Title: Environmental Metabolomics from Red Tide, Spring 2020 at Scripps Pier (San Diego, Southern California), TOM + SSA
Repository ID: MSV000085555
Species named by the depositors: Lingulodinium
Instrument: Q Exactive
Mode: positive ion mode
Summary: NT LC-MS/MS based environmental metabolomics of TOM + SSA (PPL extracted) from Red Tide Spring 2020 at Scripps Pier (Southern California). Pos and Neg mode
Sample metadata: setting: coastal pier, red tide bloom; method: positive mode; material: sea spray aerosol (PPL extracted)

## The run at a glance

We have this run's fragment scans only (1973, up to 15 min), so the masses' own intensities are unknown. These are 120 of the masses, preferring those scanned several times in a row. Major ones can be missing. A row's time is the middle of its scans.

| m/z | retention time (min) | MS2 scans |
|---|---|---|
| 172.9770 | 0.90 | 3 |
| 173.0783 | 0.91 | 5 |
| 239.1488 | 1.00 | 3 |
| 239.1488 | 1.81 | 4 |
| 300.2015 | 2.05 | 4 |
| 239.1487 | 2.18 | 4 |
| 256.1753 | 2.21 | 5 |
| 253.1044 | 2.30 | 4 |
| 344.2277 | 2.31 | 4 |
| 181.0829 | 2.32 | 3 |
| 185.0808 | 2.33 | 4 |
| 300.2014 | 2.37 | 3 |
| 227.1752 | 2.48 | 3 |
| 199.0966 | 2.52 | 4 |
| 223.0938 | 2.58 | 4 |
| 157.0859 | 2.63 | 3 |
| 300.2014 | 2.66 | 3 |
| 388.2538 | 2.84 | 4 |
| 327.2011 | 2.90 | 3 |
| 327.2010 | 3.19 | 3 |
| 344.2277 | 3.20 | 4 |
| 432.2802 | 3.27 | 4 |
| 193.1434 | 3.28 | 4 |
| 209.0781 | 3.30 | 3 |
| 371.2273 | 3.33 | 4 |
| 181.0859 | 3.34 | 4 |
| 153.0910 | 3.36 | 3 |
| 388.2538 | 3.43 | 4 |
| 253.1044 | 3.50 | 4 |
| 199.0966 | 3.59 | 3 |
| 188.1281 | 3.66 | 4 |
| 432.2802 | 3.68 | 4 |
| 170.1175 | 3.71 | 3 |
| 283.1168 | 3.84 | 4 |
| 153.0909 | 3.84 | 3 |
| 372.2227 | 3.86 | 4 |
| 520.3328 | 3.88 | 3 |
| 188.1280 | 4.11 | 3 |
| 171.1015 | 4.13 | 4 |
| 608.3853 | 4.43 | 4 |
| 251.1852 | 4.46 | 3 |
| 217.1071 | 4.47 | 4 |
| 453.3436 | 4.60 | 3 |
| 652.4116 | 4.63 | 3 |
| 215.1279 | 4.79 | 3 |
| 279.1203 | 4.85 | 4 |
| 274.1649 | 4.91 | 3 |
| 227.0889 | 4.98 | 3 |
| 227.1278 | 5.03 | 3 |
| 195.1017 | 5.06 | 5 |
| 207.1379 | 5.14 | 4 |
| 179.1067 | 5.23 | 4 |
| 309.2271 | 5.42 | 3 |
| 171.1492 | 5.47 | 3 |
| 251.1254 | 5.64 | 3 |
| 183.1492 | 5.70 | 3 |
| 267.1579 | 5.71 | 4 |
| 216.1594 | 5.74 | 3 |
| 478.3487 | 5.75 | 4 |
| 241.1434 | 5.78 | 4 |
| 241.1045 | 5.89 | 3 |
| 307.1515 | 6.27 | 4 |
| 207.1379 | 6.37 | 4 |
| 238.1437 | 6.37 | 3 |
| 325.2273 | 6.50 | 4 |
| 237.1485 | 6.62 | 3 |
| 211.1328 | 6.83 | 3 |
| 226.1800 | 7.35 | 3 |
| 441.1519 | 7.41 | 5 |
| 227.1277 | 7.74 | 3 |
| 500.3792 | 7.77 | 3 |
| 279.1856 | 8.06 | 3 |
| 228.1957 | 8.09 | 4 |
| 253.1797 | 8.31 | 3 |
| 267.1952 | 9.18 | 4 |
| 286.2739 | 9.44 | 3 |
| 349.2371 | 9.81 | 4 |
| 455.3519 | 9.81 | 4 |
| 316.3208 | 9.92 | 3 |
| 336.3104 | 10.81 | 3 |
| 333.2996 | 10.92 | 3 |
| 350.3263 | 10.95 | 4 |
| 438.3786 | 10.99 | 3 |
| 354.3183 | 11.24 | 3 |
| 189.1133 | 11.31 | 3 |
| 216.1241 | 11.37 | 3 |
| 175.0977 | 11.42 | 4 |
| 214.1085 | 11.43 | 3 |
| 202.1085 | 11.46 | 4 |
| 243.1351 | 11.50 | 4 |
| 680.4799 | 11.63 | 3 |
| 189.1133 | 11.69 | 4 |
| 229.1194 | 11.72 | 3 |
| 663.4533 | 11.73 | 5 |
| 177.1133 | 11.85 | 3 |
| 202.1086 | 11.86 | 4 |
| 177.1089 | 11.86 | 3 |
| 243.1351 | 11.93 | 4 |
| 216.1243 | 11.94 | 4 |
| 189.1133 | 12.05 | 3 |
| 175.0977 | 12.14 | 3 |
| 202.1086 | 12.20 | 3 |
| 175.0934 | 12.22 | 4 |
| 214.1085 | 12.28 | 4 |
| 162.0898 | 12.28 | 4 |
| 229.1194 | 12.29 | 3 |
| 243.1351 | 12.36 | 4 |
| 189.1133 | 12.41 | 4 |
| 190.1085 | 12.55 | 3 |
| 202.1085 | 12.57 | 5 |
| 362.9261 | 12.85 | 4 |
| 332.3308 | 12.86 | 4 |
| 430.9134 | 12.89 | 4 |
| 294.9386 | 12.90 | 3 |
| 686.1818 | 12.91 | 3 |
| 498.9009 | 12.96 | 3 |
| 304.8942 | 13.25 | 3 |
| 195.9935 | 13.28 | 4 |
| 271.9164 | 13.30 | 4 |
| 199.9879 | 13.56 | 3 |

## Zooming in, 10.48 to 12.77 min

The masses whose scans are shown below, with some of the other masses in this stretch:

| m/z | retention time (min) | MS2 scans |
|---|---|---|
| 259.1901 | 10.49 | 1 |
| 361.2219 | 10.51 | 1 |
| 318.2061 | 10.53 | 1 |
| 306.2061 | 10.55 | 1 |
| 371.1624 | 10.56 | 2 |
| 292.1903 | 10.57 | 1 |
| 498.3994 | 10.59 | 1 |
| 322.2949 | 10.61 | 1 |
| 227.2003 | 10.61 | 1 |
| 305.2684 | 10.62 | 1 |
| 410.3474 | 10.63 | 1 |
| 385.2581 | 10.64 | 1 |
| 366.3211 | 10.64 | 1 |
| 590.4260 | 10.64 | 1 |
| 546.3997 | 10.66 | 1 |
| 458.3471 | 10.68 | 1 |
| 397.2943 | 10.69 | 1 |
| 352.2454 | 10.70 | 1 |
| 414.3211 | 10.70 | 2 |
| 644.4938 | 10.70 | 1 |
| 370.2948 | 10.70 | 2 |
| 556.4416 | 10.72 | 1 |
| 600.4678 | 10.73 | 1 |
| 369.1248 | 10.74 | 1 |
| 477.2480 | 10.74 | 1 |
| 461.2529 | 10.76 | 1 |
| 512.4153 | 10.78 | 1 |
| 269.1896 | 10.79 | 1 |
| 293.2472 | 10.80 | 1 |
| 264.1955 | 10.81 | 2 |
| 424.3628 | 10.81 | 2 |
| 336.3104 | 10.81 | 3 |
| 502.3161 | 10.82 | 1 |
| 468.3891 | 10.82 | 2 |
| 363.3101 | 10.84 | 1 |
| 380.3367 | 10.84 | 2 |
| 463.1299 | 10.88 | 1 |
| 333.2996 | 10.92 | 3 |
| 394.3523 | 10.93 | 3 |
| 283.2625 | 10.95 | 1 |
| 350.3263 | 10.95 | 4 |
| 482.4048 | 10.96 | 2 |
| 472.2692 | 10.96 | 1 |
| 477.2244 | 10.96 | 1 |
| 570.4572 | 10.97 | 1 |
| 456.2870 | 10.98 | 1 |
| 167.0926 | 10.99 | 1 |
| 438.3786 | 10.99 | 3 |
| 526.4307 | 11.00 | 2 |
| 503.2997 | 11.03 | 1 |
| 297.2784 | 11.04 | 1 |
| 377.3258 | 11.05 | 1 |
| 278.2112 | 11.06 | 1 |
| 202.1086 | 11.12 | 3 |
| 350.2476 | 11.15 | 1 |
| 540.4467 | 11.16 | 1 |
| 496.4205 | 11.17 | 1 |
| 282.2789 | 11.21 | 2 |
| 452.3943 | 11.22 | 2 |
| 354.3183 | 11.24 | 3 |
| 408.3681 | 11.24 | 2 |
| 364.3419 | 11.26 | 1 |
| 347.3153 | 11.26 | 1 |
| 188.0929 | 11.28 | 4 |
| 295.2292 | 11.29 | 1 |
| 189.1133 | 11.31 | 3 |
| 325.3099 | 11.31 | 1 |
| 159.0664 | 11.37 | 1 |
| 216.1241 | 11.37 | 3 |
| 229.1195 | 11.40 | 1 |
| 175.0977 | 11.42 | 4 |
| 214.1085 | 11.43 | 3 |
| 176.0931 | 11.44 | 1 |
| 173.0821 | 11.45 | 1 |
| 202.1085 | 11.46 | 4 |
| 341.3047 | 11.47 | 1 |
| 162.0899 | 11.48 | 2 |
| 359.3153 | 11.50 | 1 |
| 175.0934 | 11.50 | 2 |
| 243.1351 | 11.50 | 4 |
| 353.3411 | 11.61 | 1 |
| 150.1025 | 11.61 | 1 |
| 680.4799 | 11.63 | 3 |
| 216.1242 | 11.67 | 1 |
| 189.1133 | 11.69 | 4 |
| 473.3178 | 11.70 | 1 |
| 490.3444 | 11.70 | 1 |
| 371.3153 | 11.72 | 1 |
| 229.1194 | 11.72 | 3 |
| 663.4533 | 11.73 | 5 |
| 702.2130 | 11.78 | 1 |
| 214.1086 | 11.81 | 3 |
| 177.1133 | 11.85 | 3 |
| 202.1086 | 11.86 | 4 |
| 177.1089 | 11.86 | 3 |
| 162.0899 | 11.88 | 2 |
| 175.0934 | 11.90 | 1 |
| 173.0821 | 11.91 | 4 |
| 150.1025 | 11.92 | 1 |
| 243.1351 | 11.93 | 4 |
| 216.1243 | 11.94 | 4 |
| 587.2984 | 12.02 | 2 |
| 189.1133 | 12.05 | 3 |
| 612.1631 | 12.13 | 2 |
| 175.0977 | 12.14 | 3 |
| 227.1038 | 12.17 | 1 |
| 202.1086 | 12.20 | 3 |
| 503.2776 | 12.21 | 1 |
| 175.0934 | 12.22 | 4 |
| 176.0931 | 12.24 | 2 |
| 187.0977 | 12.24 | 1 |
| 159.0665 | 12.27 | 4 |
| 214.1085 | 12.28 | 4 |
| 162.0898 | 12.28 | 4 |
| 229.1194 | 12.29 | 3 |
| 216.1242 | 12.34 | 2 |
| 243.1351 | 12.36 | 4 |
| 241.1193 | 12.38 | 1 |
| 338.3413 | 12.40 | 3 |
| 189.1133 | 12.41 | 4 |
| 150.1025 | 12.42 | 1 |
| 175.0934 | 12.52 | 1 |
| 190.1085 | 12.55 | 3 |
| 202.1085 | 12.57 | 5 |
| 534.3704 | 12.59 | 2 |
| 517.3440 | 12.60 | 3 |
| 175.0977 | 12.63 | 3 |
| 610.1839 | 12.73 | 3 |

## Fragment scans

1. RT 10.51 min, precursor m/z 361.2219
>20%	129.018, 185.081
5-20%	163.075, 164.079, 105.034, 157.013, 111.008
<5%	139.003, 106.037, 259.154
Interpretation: Tributyl citrate, CCCCOC(=O)CC(O)(CC(=O)OCCCC)C(=O)OCCCC or a close isomer (C18H32O7, [M+H]+). Likely class: Carboxylic acids and derivatives.
Fragment ions:
  105.034 C7H5O+
  111.008 C5H3O3+
  129.018 C5H5O4+
  157.013 C6H5O5+
  163.075 C10H11O2+
  185.081 C9H13O4+
Ranked candidates for C18H32O7 [M+H]+:
  Tributyl citrate, CCCCOC(=O)CC(O)(CC(=O)OCCCC)C(=O)OCCCC: 0.39
  dibutyl 2-(1-butylperoxyethenyl)-2-hydroxybutanedioate, C=C(OOCCCC)C(O)(CC(=O)OCCCC)C(=O)OCCCC: 0.10
  tris(2-methylpropyl) 2-hydroxypropane-1,2,3-tricarboxylate, CC(C)COC(=O)CC(O)(CC(=O)OCC(C)C)C(=O)OCC(C)C: 0.07
  none of these: 0.44

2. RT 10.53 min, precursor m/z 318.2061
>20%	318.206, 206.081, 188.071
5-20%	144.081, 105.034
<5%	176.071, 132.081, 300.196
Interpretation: Ion formula C19H28NO3+; adduct and structure open.
Fragment ions:
  105.034 C7H5O+
  144.081 C10H10N+
  176.071 C10H10NO2+
  188.071 C11H10NO2+
  206.081 C11H12NO3+
  318.206 C19H28NO3+ precursor

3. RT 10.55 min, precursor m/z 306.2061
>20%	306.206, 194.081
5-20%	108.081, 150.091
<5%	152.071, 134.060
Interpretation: Likely formula C18H27NO3 ([M+H]+, ion C18H28NO3+). Likely class: Benzene and substituted derivatives.
Fragment ions:
  108.081 C7H10N+
  134.060 C8H8NO+
  150.091 C9H12NO+
  152.071 C8H10NO2+
  194.081 C10H12NO3+
  306.206 C18H28NO3+ precursor

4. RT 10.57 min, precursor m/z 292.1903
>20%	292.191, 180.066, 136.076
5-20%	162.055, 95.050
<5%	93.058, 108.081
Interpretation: Likely formula C17H25NO3 ([M+H]+, ion C17H26NO3+).
Fragment ions:
  95.050 C6H7O+
  108.081 C7H10N+
  136.076 C8H10NO+
  162.055 C9H8NO2+
  180.066 C9H10NO3+
  292.191 C17H26NO3+ precursor
Ranked candidates for C17H25NO3 [M+H]+:
  octyl 4-acetamidobenzoate, CCCCCCCCOC(=O)c1ccc(NC(C)=O)cc1 (in silico): 0.14
  CCCCCCCCOC(=O)c1ccc(N(C)C=O)cc1 (in silico): 0.05
  none of these: 0.81

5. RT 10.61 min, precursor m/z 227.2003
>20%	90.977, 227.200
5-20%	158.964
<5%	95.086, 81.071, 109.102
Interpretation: Best ion formula, uncertain: C14H27O2+. Some main peaks are unassigned, so the spectrum may be mixed.

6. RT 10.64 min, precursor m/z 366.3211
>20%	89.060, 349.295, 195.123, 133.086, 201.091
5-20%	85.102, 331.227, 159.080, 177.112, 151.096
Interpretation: Likely formula C19H40O5 ([M+NH4]+, ion C19H44NO5+). Likely class: Organooxygen compounds.
Fragment ions:
  85.102 C6H13+
  151.096 C6H15O4+
  195.123 C8H19O5+
Ranked candidates for C19H40O5 [M+NH4]+:
  2-[2-[2-(2-undecoxyethoxy)ethoxy]ethoxy]ethanol, CCCCCCCCCCCOCCOCCOCCOCCO: 0.49
  none of these: 0.51

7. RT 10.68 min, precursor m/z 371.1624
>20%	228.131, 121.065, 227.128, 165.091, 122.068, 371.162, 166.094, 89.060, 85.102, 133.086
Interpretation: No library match. No confident formula. By mass alone: 133.086 C6H13O3+, 121.065 C8H9O+, 89.060 C4H9O2+, 85.102 C6H13+. Commonly read as 133.086 (polyethylene glycol unit), 89.060 (polyethylene glycol unit), though other structures fit.

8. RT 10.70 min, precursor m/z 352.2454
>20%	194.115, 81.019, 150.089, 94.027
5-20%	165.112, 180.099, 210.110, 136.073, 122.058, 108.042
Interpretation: Likely formula C18H35NO4 ([M+Na]+, ion C18H35NNaO4+).
Fragment ions:
  94.027 C3H5NNaO+
  108.042 C4H7NNaO+
  122.058 C5H9NNaO+
  136.073 C6H11NNaO+
  150.089 C7H13NNaO+
  165.112 C7H17O4+
  180.099 C8H15NNaO2+
  194.115 C9H17NNaO2+
  210.110 C9H17NNaO3+
Ranked candidates for C18H35NO4 [M+Na]+:
  CCCCCCCCC1OOC(CCCCCCCC(N)=O)O1 (in silico): 0.19
  none of these: 0.81

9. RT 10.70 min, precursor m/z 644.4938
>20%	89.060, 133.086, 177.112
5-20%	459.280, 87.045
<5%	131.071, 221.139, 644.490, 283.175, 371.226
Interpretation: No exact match. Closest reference: Polidocanol, CCCCCCCCCCCCOCCOCCOCCOCCOCCOCCOCCOCCOCCO ([M+NH4]+ 600.4681), shifted by +44.0262 (+C2H4O). Ion C32H70NO11+, neutral C32H66O11. The link is tentative.
Fragment ions:
  87.045 C4H7O2+
  89.060 C4H9O2+
  131.071 C6H11O3+
  133.086 C6H13O3+
  177.112 C8H17O4+
  221.139 C10H21O5+
  459.280 C20H43O11+
  644.490 C32H70NO11+ precursor

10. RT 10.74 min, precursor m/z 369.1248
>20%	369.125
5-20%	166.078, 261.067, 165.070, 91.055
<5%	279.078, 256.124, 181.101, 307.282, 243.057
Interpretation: Likely formula C21H21O4P ([M+H]+, ion C21H22O4P+). Likely class: Organic phosphoric acids and derivatives.
Fragment ions:
  91.055 C7H7+
  165.070 C13H9+
  166.078 C13H10+•
  181.101 C14H13+
  261.067 C14H14O3P+
  369.125 C21H22O4P+ precursor
Ranked candidates for C21H21O4P [M+H]+:
  Tri-o-tolyl phosphate, Cc1ccccc1OP(=O)(Oc1ccccc1C)Oc1ccccc1C: 0.21
  Tris(4-methylphenyl) phosphate, Cc1ccc(OP(=O)(Oc2ccc(C)cc2)Oc2ccc(C)cc2)cc1: 0.15
  Tri-m-Tolyl Phosphate, Cc1cccc(OP(=O)(Oc2cccc(C)c2)Oc2cccc(C)c2)c1: 0.11
  Cc1ccc(OP(=O)(Oc2cccc(C)c2)Oc2cccc(C)c2)cc1: 0.03
  none of these: 0.50

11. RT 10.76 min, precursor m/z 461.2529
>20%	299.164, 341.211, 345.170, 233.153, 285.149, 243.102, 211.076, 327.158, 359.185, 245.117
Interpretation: Ion formula C26H37O7+; adduct and structure open.
Fragment ions:
  211.076 C14H11O2+
  243.102 C15H15O3+
  285.149 C18H21O3+
  299.164 C19H23O3+
  341.211 C22H29O3+
  345.170 C20H25O5+
  359.185 C21H27O5+

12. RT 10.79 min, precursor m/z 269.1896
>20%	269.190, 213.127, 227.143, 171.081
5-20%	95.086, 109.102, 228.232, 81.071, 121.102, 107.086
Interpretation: Ion formula C19H25O+; adduct and structure open.
Fragment ions:
  81.071 C6H9+
  95.086 C7H11+
  107.086 C8H11+
  109.102 C8H13+
  121.102 C9H13+
  171.081 C12H11O+ (C7H14 lost)
  213.127 C15H17O+ (C4H8 lost)
  227.143 C16H19O+ (C3H6 lost)
  269.190 C19H25O+ precursor
Ranked candidates for C19H24O [M+H]+:
  CC1CCCC2(C)C1=CC(=O)c1cc(C(C)C)ccc12: 0.10
  none of these: 0.90

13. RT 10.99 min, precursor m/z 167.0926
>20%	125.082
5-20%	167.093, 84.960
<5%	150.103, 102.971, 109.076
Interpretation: Likely formula C7H10N4O ([M+H]+, ion C7H11N4O+). Likely class: Organonitrogen compounds.
Fragment ions:
  125.082 C5H9N4+ (C2H2O lost)
  167.093 C7H11N4O+ precursor
Ranked candidates for C7H10N4O [M+H]+:
  CC(=O)Nc1nc(C)nc(C)n1 (in silico): 0.06
  CC(=O)Nc1nnc(C)c(C)n1 (in silico): 0.05
  N-[6-(methylamino)pyrimidin-4-yl]acetamide, CNc1cc(NC(C)=O)ncn1: 0.04
  none of these: 0.85

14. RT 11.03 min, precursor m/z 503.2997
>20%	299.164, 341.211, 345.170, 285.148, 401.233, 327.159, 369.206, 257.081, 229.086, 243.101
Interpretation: Ion formula C29H43O7+; adduct and structure open.

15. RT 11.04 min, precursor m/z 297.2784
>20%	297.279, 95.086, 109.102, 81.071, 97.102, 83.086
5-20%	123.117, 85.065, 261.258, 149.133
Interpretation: Likely formula C19H36O2 ([M+H]+, ion C19H37O2+).
Fragment ions:
  81.071 C6H9+
  83.086 C6H11+
  85.065 C5H9O+
  95.086 C7H11+
  97.102 C7H13+
  109.102 C8H13+
  123.117 C9H15+
  149.133 C11H17+
  261.258 C19H33+ (2 H2O lost)
  297.279 C19H37O2+ precursor

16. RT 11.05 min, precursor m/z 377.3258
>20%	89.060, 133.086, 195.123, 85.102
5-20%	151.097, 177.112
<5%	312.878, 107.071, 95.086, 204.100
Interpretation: Ion formula C21H45O5+; adduct and structure open. Likely class: Organooxygen compounds.
Fragment ions:
  85.102 C6H13+
  95.086 C7H11+
  107.071 C4H11O3+
  151.097 C6H15O4+
  195.123 C8H19O5+

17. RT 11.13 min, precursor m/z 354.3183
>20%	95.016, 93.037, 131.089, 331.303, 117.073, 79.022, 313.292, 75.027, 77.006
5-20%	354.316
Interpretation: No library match. No confident formula.

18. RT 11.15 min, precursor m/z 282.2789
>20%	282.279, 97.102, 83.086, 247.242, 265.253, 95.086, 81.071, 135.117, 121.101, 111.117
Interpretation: [M+H]+ of FA 18:1 amide, C18H35NO; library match, given at the level the spectrum supports. Double-bond position and branching are not determined.
Fragment ions:
  81.071 C6H9+
  83.086 C6H11+
  95.086 C7H11+
  97.102 C7H13+
  111.117 C8H15+
  121.101 C9H13+
  135.117 C10H15+
  247.242 C18H31+ (H2O + NH3 lost)
  265.253 C18H33O+ (NH3 lost)
  282.279 C18H36NO+ precursor

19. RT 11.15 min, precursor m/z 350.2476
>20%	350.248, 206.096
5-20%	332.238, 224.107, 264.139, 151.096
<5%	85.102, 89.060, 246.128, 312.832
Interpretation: Ion formula C24H32NO+; adduct and structure open.
Fragment ions:
  85.102 C6H13+
  206.096 C15H12N+
  224.107 C15H14NO+
  264.139 C18H18NO+ (C6H14 lost)
  332.238 C24H30N+ (H2O lost)
  350.248 C24H32NO+ precursor

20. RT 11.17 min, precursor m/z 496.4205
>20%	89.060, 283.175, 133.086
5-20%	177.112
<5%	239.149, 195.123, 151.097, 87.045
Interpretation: Likely formula C26H54O7 ([M+NH4]+, ion C26H58NO7+). Likely class: Organooxygen compounds.
Fragment ions:
  239.149 C10H23O6+
  283.175 C12H27O7+

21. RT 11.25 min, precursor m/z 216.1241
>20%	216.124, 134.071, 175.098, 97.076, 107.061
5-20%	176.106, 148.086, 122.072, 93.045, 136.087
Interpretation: Ion formula C11H14N5+; adduct and structure open.
Fragment ions:
  93.045 C5H5N2+
  97.076 C5H9N2+
  107.061 C6H7N2+
  122.072 C6H8N3+ (C5H6N2 lost)
  134.071 C7H8N3+ (C4H6N2 lost)
  136.087 C7H10N3+ (C4H4N2 lost)
  175.098 C9H11N4+ (C2H3N lost)
  176.106 C9H12N4+•
  216.124 C11H14N5+ precursor

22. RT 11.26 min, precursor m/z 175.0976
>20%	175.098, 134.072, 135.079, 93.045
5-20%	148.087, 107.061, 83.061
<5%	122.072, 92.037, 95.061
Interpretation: Ion formula C9H11N4+; adduct and structure open.
Fragment ions:
  83.061 C4H7N2+ (C5H4N2 lost)
  93.045 C5H5N2+ (C4H6N2 lost)
  95.061 C5H7N2+ (C4H4N2 lost)
  107.061 C6H7N2+ (C3H4N2 lost)
  122.072 C6H8N3+ (C3H3N lost)
  134.072 C7H8N3+ (C2H3N lost)
  135.079 C7H9N3+•
  148.087 C8H10N3+ (HCN lost)
  175.098 C9H11N4+ precursor

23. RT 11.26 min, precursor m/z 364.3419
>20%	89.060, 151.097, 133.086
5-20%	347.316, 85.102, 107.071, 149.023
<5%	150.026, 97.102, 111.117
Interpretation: [M+NH4]+ of C20H42O4; a weak lead is 2-[2-(2-tetradecoxyethoxy)ethoxy]ethanol, CCCCCCCCCCCCCCOCCOCCOCCO or something close to it. Likely class: Organooxygen compounds.
Fragment ions:
  85.102 C6H13+
  107.071 C4H11O3+
  151.097 C6H15O4+
  347.316 C20H43O4+ (NH3 lost)

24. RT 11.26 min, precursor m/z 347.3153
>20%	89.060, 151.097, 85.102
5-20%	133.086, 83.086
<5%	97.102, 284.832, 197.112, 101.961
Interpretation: Appears at about the same time as scan 23, and together they fit one molecule, C20H42O4, as [M+NH4]+ there and [M+H]+ here. So this ion is probably C20H43O4+.
Fragment ions:
  83.086 C6H11+
  85.102 C6H13+
  151.097 C6H15O4+

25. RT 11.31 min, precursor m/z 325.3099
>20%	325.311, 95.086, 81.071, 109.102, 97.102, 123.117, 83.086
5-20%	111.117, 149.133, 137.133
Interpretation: Likely formula C21H40O2 ([M+H]+, ion C21H41O2+).
Fragment ions:
  81.071 C6H9+
  83.086 C6H11+
  95.086 C7H11+
  97.102 C7H13+
  109.102 C8H13+
  111.117 C8H15+
  123.117 C9H15+
  137.133 C10H17+
  149.133 C11H17+
  325.311 C21H41O2+ precursor

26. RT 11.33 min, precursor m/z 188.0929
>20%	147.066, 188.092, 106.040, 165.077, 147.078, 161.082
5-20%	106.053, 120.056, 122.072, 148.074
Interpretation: Ion formula C9H10N5+; adduct and structure open.

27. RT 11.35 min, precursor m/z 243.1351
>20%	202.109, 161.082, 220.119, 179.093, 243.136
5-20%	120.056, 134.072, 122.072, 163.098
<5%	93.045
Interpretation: Ion formula C12H15N6+; adduct and structure open. This ion alone may not settle the call.
Fragment ions:
  120.056 C6H6N3+
  122.072 C6H8N3+
  134.072 C7H8N3+
  161.082 C8H9N4+ (C4H6N2 lost)
  163.098 C8H11N4+ (C4H4N2 lost)
  202.109 C10H12N5+ (C2H3N lost)
  243.136 C12H15N6+ precursor

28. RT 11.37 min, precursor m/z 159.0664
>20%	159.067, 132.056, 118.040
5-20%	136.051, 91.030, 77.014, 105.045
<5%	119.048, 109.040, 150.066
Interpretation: Ion formula C8H7N4+; adduct and structure open.
Fragment ions:
  77.014 C4HN2+ (C4H6N2 lost)
  91.030 C5H3N2+ (C3H4N2 lost)
  105.045 C6H5N2+ (C2H2N2 lost)
  118.040 C6H4N3+ (C2H3N lost)
  119.048 C6H5N3+•
  132.056 C7H6N3+ (HCN lost)
  159.067 C8H7N4+ precursor

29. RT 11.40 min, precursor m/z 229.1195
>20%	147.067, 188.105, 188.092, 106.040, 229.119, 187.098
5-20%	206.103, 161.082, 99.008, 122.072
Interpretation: Ion formula C11H13N6+; adduct and structure open. This ion alone may not settle the call.
Fragment ions:
  106.040 C5H4N3+
  122.072 C6H8N3+
  147.067 C7H7N4+ (C4H6N2 lost)
  187.098 C10H11N4+ (CH2N2 lost)
  229.119 C11H13N6+ precursor

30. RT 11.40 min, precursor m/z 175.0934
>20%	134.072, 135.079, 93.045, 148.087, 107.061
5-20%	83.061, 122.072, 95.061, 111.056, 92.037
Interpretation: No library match. No confident formula.

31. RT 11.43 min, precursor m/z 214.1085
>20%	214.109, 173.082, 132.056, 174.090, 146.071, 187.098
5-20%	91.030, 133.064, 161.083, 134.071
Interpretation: Ion formula C11H12N5+; adduct and structure open.
Fragment ions:
  91.030 C5H3N2+
  132.056 C7H6N3+ (C4H6N2 lost)
  133.064 C7H7N3+•
  134.071 C7H8N3+ (C4H4N2 lost)
  146.071 C8H8N3+ (C3H4N2 lost)
  161.083 C8H9N4+ (C3H3N lost)
  173.082 C9H9N4+ (C2H3N lost)
  174.090 C9H10N4+•
  187.098 C10H11N4+ (HCN lost)
  214.109 C11H12N5+ precursor

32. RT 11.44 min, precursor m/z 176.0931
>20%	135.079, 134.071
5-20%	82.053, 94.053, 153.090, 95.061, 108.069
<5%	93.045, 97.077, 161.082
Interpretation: Ion formula C8H10N5+; adduct and structure open.
Fragment ions:
  93.045 C5H5N2+ (C3H5N3 lost)
  94.053 C5H6N2+•
  95.061 C5H7N2+ (C3H3N3 lost)
  134.071 C7H8N3+ (CH2N2 lost)
  135.079 C7H9N3+•

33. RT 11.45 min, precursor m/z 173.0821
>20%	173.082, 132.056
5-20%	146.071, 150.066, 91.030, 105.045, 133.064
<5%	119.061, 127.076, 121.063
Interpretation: Ion formula C9H9N4+; adduct and structure open.
Fragment ions:
  91.030 C5H3N2+ (C4H6N2 lost)
  105.045 C6H5N2+ (C3H4N2 lost)
  119.061 C7H7N2+ (C2H2N2 lost)
  132.056 C7H6N3+ (C2H3N lost)
  133.064 C7H7N3+•
  146.071 C8H8N3+ (HCN lost)
  173.082 C9H9N4+ precursor

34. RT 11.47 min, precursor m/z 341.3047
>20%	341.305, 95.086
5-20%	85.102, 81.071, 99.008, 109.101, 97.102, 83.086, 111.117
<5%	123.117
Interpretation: Ion formula C21H41O3+; adduct and structure open.
Fragment ions:
  81.071 C6H9+
  83.086 C6H11+
  85.102 C6H13+
  95.086 C7H11+
  97.102 C7H13+
  109.101 C8H13+
  111.117 C8H15+
  123.117 C9H15+
  341.305 C21H41O3+ precursor

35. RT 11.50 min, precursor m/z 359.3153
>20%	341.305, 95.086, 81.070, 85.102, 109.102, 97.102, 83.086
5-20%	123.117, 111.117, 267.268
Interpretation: Likely the lipid MG 18:0 (C21H42O4, [M+H]+).
Fragment ions:
  81.070 C6H9+
  83.086 C6H11+
  85.102 C6H13+
  95.086 C7H11+
  97.102 C7H13+
  109.102 C8H13+
  111.117 C8H15+
  123.117 C9H15+

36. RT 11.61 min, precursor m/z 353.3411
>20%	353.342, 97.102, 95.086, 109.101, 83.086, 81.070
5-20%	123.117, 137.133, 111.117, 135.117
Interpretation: Likely formula C23H44O2 ([M+H]+, ion C23H45O2+).
Fragment ions:
  81.070 C6H9+
  83.086 C6H11+
  95.086 C7H11+
  97.102 C7H13+
  109.101 C8H13+
  111.117 C8H15+
  123.117 C9H15+
  135.117 C10H15+
  137.133 C10H17+
  353.342 C23H45O2+ precursor

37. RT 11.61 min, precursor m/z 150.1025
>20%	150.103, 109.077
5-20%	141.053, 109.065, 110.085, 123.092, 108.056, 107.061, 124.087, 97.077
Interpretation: Ion formula C8H12N3+; adduct and structure open.
Fragment ions:
  97.077 C5H9N2+ (C3H3N lost)
  107.061 C6H7N2+ (C2H5N lost)
  108.056 C5H6N3+ (C3H6 lost)
  109.077 C6H9N2+ (C2H3N lost)
  123.092 C7H11N2+ (HCN lost)
  124.087 C6H10N3+ (C2H2 lost)
  150.103 C8H12N3+ precursor

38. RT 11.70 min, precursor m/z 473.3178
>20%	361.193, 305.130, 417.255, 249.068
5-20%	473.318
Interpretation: Likely formula C29H45O3P ([M+H]+, ion C29H46O3P+). Likely class: Benzene and substituted derivatives.
Fragment ions:
  249.068 C13H14O3P+
  361.193 C21H30O3P+
  417.255 C25H38O3P+ (C4H8 lost)
  473.318 C29H46O3P+ precursor
Ranked candidates for C29H45O3P [M+H]+:
  CC(C)(C)c1ccc(OP(C)(=O)Oc2ccc(C(C)(C)C)cc2C(C)(C)C)c(C(C)(C)C)c1: 0.25
  bis(2,4-ditert-butylphenyl) methyl phosphite, COP(Oc1ccc(C(C)(C)C)cc1C(C)(C)C)Oc1ccc(C(C)(C)C)cc1C(C)(C)C: 0.14
  Cc1cc(C(C)(C)C)c(OP(O)Oc2ccc(C(C)(C)C)cc2C(C)(C)C)c(C(C)(C)C)c1: 0.11
  none of these: 0.50

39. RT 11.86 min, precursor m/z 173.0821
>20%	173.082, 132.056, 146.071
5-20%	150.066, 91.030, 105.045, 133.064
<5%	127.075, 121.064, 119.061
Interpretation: Ion formula C9H9N4+; adduct and structure open.
Fragment ions:
  91.030 C5H3N2+ (C4H6N2 lost)
  105.045 C6H5N2+ (C3H4N2 lost)
  119.061 C7H7N2+ (C2H2N2 lost)
  132.056 C7H6N3+ (C2H3N lost)
  133.064 C7H7N3+•
  146.071 C8H8N3+ (HCN lost)
  173.082 C9H9N4+ precursor

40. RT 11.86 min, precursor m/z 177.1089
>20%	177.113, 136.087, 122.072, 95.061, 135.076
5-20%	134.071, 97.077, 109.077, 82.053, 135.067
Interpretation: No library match. No confident formula.

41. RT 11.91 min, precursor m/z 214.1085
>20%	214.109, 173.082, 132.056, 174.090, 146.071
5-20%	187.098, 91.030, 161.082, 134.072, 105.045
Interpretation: Ion formula C11H12N5+; adduct and structure open.
Fragment ions:
  91.030 C5H3N2+
  105.045 C6H5N2+
  132.056 C7H6N3+ (C4H6N2 lost)
  134.072 C7H8N3+ (C4H4N2 lost)
  146.071 C8H8N3+ (C3H4N2 lost)
  161.082 C8H9N4+ (C3H3N lost)
  173.082 C9H9N4+ (C2H3N lost)
  174.090 C9H10N4+•
  187.098 C10H11N4+ (HCN lost)
  214.109 C11H12N5+ precursor

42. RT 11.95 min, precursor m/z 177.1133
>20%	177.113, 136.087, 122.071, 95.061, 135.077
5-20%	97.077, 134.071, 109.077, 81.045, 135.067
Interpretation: Ion formula C9H13N4+; adduct and structure open.
Fragment ions:
  81.045 C4H5N2+ (C5H8N2 lost)
  95.061 C5H7N2+ (C4H6N2 lost)
  97.077 C5H9N2+ (C4H4N2 lost)
  109.077 C6H9N2+ (C3H4N2 lost)
  122.071 C6H8N3+ (C3H5N lost)
  134.071 C7H8N3+ (C2H5N lost)
  135.067 C6H7N4+ (C3H6 lost)
  136.087 C7H10N3+ (C2H3N lost)
  177.113 C9H13N4+ precursor

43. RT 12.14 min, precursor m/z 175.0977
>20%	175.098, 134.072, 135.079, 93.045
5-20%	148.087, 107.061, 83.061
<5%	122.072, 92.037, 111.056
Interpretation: Ion formula C9H11N4+; adduct and structure open.
Fragment ions:
  83.061 C4H7N2+ (C5H4N2 lost)
  93.045 C5H5N2+ (C4H6N2 lost)
  107.061 C6H7N2+ (C3H4N2 lost)
  122.072 C6H8N3+ (C3H3N lost)
  134.072 C7H8N3+ (C2H3N lost)
  135.079 C7H9N3+•
  148.087 C8H10N3+ (HCN lost)
  175.098 C9H11N4+ precursor

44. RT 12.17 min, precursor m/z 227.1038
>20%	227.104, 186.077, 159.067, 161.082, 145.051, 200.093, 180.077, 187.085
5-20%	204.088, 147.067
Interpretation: Best ion formula, uncertain: C11H11N6+.
Fragment ions:
  145.051 C7H5N4+ (C4H6N2 lost)
  147.067 C7H7N4+ (C4H4N2 lost)
  159.067 C8H7N4+ (C3H4N2 lost)
  161.082 C8H9N4+ (C3H2N2 lost)
  187.085 C9H9N5+•
  200.093 C10H10N5+ (HCN lost)
  227.104 C11H11N6+ precursor

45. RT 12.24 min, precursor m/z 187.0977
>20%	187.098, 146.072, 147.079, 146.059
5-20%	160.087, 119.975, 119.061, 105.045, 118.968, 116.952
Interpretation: Best ion formula, uncertain: C10H11N4+.
Fragment ions:
  105.045 C6H5N2+ (C4H6N2 lost)
  119.061 C7H7N2+ (C3H4N2 lost)
  146.059 C7H6N4+•
  146.072 C8H8N3+ (C2H3N lost)
  147.079 C8H9N3+•
  160.087 C9H10N3+ (HCN lost)
  187.098 C10H11N4+ precursor

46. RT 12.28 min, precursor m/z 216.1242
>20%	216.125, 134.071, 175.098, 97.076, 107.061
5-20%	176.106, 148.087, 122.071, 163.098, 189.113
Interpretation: Ion formula C11H14N5+; adduct and structure open.
Fragment ions:
  97.076 C5H9N2+
  107.061 C6H7N2+
  122.071 C6H8N3+ (C5H6N2 lost)
  134.071 C7H8N3+ (C4H6N2 lost)
  148.087 C8H10N3+ (C3H4N2 lost)
  163.098 C8H11N4+ (C3H3N lost)
  175.098 C9H11N4+ (C2H3N lost)
  176.106 C9H12N4+•
  189.113 C10H13N4+ (HCN lost)
  216.125 C11H14N5+ precursor

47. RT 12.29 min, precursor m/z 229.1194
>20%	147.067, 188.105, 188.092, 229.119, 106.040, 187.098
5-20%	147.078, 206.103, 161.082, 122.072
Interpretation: Best ion formula, uncertain: C11H13N6+.
Fragment ions:
  106.040 C5H4N3+
  122.072 C6H8N3+
  147.067 C7H7N4+ (C4H6N2 lost)
  161.082 C8H9N4+ (C3H4N2 lost)
  187.098 C10H11N4+ (CH2N2 lost)
  229.119 C11H13N6+ precursor

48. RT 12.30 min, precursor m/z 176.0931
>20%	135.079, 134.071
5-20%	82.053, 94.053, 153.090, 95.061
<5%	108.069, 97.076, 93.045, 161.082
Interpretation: Ion formula C8H10N5+; adduct and structure open.
Fragment ions:
  93.045 C5H5N2+ (C3H5N3 lost)
  94.053 C5H6N2+•
  95.061 C5H7N2+ (C3H3N3 lost)
  134.071 C7H8N3+ (CH2N2 lost)
  135.079 C7H9N3+•

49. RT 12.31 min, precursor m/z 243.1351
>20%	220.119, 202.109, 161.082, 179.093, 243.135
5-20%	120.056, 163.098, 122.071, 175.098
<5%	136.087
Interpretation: Ion formula C12H15N6+; adduct and structure open. This ion alone may not settle the call.
Fragment ions:
  120.056 C6H6N3+
  122.071 C6H8N3+
  136.087 C7H10N3+
  161.082 C8H9N4+ (C4H6N2 lost)
  163.098 C8H11N4+ (C4H4N2 lost)
  175.098 C9H11N4+ (C3H4N2 lost)
  202.109 C10H12N5+ (C2H3N lost)
  243.135 C12H15N6+ precursor

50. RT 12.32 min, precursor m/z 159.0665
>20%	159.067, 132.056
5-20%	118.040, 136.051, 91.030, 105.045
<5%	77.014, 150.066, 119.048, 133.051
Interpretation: Ion formula C8H7N4+; adduct and structure open.
Fragment ions:
  77.014 C4HN2+ (C4H6N2 lost)
  91.030 C5H3N2+ (C3H4N2 lost)
  105.045 C6H5N2+ (C2H2N2 lost)
  118.040 C6H4N3+ (C2H3N lost)
  119.048 C6H5N3+•
  132.056 C7H6N3+ (HCN lost)
  133.051 C6H5N4+ (C2H2 lost)
  159.067 C8H7N4+ precursor

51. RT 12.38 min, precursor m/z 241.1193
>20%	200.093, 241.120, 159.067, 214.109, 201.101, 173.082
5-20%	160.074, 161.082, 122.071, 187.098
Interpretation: Ion formula C12H13N6+; adduct and structure open. This ion alone may not settle the call.
Fragment ions:
  122.071 C6H8N3+
  159.067 C8H7N4+ (C4H6N2 lost)
  160.074 C8H8N4+•
  161.082 C8H9N4+ (C4H4N2 lost)
  173.082 C9H9N4+ (C3H4N2 lost)
  187.098 C10H11N4+ (C2H2N2 lost)
  200.093 C10H10N5+ (C2H3N lost)
  201.101 C10H11N5+•
  214.109 C11H12N5+ (HCN lost)
  241.120 C12H13N6+ precursor

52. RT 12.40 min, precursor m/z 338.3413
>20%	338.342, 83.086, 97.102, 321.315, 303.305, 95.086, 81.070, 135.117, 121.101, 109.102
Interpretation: Likely formula C22H43NO ([M+H]+, ion C22H44NO+). Likely class: Fatty Acyls.
Fragment ions:
  81.070 C6H9+
  83.086 C6H11+
  95.086 C7H11+
  97.102 C7H13+
  109.102 C8H13+
  121.101 C9H13+
  135.117 C10H15+
  338.342 C22H44NO+ precursor

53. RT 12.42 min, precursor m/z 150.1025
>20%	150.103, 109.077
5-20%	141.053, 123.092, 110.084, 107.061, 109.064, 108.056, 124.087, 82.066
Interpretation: Ion formula C8H12N3+; adduct and structure open.
Fragment ions:
  82.066 C5H8N+ (C3H4N2 lost)
  107.061 C6H7N2+ (C2H5N lost)
  108.056 C5H6N3+ (C3H6 lost)
  109.064 C5H7N3+•
  109.077 C6H9N2+ (C2H3N lost)
  123.092 C7H11N2+ (HCN lost)
  124.087 C6H10N3+ (C2H2 lost)
  150.103 C8H12N3+ precursor

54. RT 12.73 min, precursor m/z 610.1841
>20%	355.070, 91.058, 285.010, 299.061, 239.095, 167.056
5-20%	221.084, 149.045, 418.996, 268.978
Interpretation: Reads as siloxane background ion.

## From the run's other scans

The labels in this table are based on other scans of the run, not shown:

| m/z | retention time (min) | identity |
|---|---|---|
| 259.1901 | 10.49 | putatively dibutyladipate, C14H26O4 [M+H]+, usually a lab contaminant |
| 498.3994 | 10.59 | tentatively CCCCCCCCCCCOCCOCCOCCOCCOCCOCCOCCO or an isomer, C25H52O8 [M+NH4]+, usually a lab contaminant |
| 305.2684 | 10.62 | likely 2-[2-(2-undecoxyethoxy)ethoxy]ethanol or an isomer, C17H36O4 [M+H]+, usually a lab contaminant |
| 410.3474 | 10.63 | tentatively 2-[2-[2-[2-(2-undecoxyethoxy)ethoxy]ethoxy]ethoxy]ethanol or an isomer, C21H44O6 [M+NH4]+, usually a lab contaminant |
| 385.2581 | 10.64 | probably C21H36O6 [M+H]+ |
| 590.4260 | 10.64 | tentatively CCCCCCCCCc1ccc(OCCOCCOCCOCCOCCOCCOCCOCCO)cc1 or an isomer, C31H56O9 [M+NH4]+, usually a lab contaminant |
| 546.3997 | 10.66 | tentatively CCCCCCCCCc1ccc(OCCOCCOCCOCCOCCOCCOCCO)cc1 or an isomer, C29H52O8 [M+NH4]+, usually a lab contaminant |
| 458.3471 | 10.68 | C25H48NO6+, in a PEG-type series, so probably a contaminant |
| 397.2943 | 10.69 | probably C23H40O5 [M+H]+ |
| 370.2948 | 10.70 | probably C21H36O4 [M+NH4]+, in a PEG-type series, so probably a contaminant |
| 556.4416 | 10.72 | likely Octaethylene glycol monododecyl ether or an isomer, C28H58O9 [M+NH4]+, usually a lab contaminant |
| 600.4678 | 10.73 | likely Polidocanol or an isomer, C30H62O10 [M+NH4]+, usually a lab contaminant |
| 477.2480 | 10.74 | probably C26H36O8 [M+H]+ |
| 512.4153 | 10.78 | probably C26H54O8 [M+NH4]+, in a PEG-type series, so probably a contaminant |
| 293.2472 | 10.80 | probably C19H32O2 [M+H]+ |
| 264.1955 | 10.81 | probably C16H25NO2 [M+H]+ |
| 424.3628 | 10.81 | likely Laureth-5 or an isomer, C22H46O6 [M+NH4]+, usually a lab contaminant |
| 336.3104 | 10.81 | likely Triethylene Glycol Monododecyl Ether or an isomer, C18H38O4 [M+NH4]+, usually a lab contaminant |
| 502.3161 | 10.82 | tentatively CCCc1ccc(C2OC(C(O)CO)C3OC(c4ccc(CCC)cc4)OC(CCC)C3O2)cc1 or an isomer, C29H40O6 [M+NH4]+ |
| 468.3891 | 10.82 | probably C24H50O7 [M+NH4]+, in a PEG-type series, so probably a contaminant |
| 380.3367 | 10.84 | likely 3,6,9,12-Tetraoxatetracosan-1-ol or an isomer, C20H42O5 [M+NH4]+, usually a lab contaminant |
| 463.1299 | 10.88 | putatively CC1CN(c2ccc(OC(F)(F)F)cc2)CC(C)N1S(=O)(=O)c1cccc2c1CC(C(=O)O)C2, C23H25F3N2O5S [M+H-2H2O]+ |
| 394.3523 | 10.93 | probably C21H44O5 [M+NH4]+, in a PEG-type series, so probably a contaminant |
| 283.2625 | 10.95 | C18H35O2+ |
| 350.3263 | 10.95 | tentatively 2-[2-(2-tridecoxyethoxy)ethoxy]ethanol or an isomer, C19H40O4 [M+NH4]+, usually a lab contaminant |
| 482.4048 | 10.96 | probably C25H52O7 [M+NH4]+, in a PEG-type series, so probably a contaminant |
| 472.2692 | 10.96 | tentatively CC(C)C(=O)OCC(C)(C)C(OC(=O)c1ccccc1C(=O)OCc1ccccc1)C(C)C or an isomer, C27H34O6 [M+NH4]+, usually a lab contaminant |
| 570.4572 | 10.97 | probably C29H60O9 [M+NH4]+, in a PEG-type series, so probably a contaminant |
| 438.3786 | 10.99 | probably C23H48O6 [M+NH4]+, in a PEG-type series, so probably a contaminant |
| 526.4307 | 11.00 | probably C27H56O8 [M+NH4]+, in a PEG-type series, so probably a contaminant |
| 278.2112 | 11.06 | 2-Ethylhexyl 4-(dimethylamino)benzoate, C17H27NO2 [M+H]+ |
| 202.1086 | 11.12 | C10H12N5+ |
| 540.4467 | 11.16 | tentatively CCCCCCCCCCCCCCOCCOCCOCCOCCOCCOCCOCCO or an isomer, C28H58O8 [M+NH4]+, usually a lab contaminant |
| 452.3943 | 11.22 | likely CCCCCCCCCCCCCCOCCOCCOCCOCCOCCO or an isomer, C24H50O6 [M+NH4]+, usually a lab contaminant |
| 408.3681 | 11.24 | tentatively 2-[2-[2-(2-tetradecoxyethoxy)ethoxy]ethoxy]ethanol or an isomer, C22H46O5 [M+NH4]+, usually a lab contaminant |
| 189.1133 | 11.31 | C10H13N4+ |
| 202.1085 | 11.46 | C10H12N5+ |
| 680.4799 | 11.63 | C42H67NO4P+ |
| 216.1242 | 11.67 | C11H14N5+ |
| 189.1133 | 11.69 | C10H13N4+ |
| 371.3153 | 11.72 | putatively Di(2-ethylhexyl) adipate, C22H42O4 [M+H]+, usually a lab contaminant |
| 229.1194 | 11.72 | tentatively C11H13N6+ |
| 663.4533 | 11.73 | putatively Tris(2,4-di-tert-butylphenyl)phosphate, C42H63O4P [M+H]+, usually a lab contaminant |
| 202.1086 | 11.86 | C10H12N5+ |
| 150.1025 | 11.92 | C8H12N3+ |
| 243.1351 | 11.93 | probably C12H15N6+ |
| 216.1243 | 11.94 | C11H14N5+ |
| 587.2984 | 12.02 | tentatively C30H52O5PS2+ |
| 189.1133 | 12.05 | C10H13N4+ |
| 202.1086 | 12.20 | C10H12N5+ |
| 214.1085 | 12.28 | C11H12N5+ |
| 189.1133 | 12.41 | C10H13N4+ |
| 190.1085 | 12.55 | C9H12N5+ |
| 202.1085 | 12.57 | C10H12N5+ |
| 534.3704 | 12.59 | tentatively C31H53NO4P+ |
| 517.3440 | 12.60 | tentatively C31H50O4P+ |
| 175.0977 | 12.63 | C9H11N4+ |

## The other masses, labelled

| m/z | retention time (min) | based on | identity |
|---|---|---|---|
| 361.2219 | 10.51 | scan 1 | Tributyl citrate or an isomer, C18H32O7 [M+H]+, usually a lab contaminant |
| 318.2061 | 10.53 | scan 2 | C19H28NO3+ |
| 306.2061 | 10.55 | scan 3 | probably C18H27NO3 [M+H]+ |
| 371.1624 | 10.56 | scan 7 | not assigned |
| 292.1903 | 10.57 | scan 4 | probably C17H25NO3 [M+H]+ |
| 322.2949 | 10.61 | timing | probably [M+NH4]+ of the molecule that gives 305.2684 (likely 2-[2-(2-undecoxyethoxy)ethoxy]ethanol or an isomer), usually a lab contaminant |
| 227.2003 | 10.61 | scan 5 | tentatively C14H27O2+ (the spectrum may be mixed) |
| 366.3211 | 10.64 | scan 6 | probably C19H40O5 [M+NH4]+, in a PEG-type series, so probably a contaminant |
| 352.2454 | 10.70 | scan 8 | probably C18H35NO4 [M+Na]+ |
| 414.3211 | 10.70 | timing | probably [M+NH4]+ of the molecule that gives 397.2943 (C23H40O5) |
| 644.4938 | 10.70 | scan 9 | probably C32H66O11 [M+NH4]+, in a PEG-type series, so probably a contaminant |
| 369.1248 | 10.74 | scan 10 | probably C21H21O4P [M+H]+ |
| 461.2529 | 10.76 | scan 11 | C26H37O7+ |
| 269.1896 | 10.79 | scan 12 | C19H25O+ |
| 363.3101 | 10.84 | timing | probably [M+H]+ of the molecule that gives 380.3367 (likely 3,6,9,12-Tetraoxatetracosan-1-ol or an isomer), usually a lab contaminant |
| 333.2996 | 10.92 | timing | probably [M+H]+ of the molecule that gives 350.3263 (tentatively 2-[2-(2-tridecoxyethoxy)ethoxy]ethanol or an isomer), usually a lab contaminant |
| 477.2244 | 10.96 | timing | probably [M+Na]+ of the molecule that gives 472.2692 (C27H34O6), usually a lab contaminant |
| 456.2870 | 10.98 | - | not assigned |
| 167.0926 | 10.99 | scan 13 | probably C7H10N4O [M+H]+ |
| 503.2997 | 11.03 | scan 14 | probably C29H43O7+ |
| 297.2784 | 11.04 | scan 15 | probably C19H36O2 [M+H]+ |
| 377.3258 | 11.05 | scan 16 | C21H45O5+ |
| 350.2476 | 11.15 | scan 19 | C24H32NO+ |
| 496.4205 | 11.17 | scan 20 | probably C26H54O7 [M+NH4]+, in a PEG-type series, so probably a contaminant |
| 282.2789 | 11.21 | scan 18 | putatively FA 18:1 amide, C18H35NO [M+H]+, usually a lab contaminant |
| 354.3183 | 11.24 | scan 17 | not assigned |
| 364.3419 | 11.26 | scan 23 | tentatively 2-[2-(2-tetradecoxyethoxy)ethoxy]ethanol or an isomer, C20H42O4 [M+NH4]+, usually a lab contaminant |
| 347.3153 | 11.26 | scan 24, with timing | probably [M+H]+ of the molecule that gives 364.3419 (tentatively 2-[2-(2-tetradecoxyethoxy)ethoxy]ethanol or an isomer), usually a lab contaminant |
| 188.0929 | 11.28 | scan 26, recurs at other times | probably C9H10N5+ (perhaps background, or a peak's tail) |
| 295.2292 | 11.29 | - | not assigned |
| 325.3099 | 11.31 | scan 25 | probably C21H40O2 [M+H]+ |
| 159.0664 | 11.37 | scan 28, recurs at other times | C8H7N4+ (perhaps background, or a peak's tail) |
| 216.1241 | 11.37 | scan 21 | C11H14N5+ |
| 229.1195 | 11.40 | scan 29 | probably C11H13N6+ |
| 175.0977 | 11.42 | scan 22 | C9H11N4+ |
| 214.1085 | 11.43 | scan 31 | C11H12N5+ |
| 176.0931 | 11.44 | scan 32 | C8H10N5+ |
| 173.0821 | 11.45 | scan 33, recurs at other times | C9H9N4+ (perhaps background, or a peak's tail) |
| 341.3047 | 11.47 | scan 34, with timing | probably [M+H-H2O]+ of the molecule that gives 359.3153 (likely MG 18:0) |
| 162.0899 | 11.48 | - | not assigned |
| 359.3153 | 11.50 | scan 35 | likely MG 18:0, C21H42O4 [M+H]+ |
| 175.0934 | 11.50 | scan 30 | not assigned |
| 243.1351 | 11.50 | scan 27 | probably C12H15N6+ |
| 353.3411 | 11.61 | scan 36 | probably C23H44O2 [M+H]+ |
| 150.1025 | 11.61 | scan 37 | C8H12N3+ |
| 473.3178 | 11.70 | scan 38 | probably C29H45O3P [M+H]+ |
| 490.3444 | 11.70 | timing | probably [M+NH4]+ of the molecule that gives 473.3178 (C29H45O3P) |
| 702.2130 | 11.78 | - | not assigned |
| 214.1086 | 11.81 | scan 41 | C11H12N5+ |
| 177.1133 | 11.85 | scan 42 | C9H13N4+ |
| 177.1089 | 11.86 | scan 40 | not assigned |
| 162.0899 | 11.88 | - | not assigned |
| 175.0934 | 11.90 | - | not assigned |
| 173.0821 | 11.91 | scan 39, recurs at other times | C9H9N4+ (perhaps background, or a peak's tail) |
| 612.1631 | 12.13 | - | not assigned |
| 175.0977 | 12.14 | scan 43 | C9H11N4+ |
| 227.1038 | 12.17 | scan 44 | tentatively C11H11N6+ |
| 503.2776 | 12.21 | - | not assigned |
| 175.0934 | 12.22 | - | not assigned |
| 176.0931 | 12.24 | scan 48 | C8H10N5+ |
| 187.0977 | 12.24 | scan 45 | tentatively C10H11N4+ |
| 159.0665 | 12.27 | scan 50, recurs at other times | C8H7N4+ (perhaps background, or a peak's tail) |
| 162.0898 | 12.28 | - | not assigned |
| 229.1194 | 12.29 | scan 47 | tentatively C11H13N6+ |
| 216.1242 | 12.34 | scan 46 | C11H14N5+ |
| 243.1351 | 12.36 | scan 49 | probably C12H15N6+ |
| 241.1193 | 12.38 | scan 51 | probably C12H13N6+ |
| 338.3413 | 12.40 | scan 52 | probably C22H43NO [M+H]+ |
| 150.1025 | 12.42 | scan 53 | C8H12N3+ |
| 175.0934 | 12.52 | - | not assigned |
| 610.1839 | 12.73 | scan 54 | probably a siloxane background ion |

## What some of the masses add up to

- At 10.62 min, 2 masses probably come from one molecule, likely 2-[2-(2-undecoxyethoxy)ethoxy]ethanol or an isomer (C17H36O4), usually a lab contaminant: 305.2684 [M+H]+ and 322.2949 [M+NH4]+.
- At 10.69 min, 2 masses probably come from one molecule, C23H40O5: 397.2943 [M+H]+ and 414.3211 [M+NH4]+.
- At 10.84 min, 2 masses probably come from one molecule, likely 3,6,9,12-Tetraoxatetracosan-1-ol or an isomer (C20H42O5), usually a lab contaminant: 380.3367 [M+NH4]+ and 363.3101 [M+H]+.
- At 10.95 min, 2 masses probably come from one molecule, tentatively 2-[2-(2-tridecoxyethoxy)ethoxy]ethanol or an isomer (C19H40O4), usually a lab contaminant: 350.3263 [M+NH4]+ and 333.2996 [M+H]+.
- At 10.96 min, 2 masses probably come from one molecule, tentatively CC(C)C(=O)OCC(C)(C)C(OC(=O)c1ccccc1C(=O)OCc1ccccc1)C(C)C or an isomer (C27H34O6), usually a lab contaminant: 472.2692 [M+NH4]+ and 477.2244 [M+Na]+.
- At 11.26 min, 2 masses probably come from one molecule, tentatively 2-[2-(2-tetradecoxyethoxy)ethoxy]ethanol or an isomer (C20H42O4), usually a lab contaminant: 364.3419 [M+NH4]+ and 347.3153 [M+H]+.
- At 11.50 min, 2 masses probably come from one molecule, likely MG 18:0 (C21H42O4): 359.3153 [M+H]+ and 341.3047 [M+H-H2O]+.
- At 11.70 min, 2 masses probably come from one molecule, C29H45O3P: 473.3178 [M+H]+ and 490.3444 [M+NH4]+.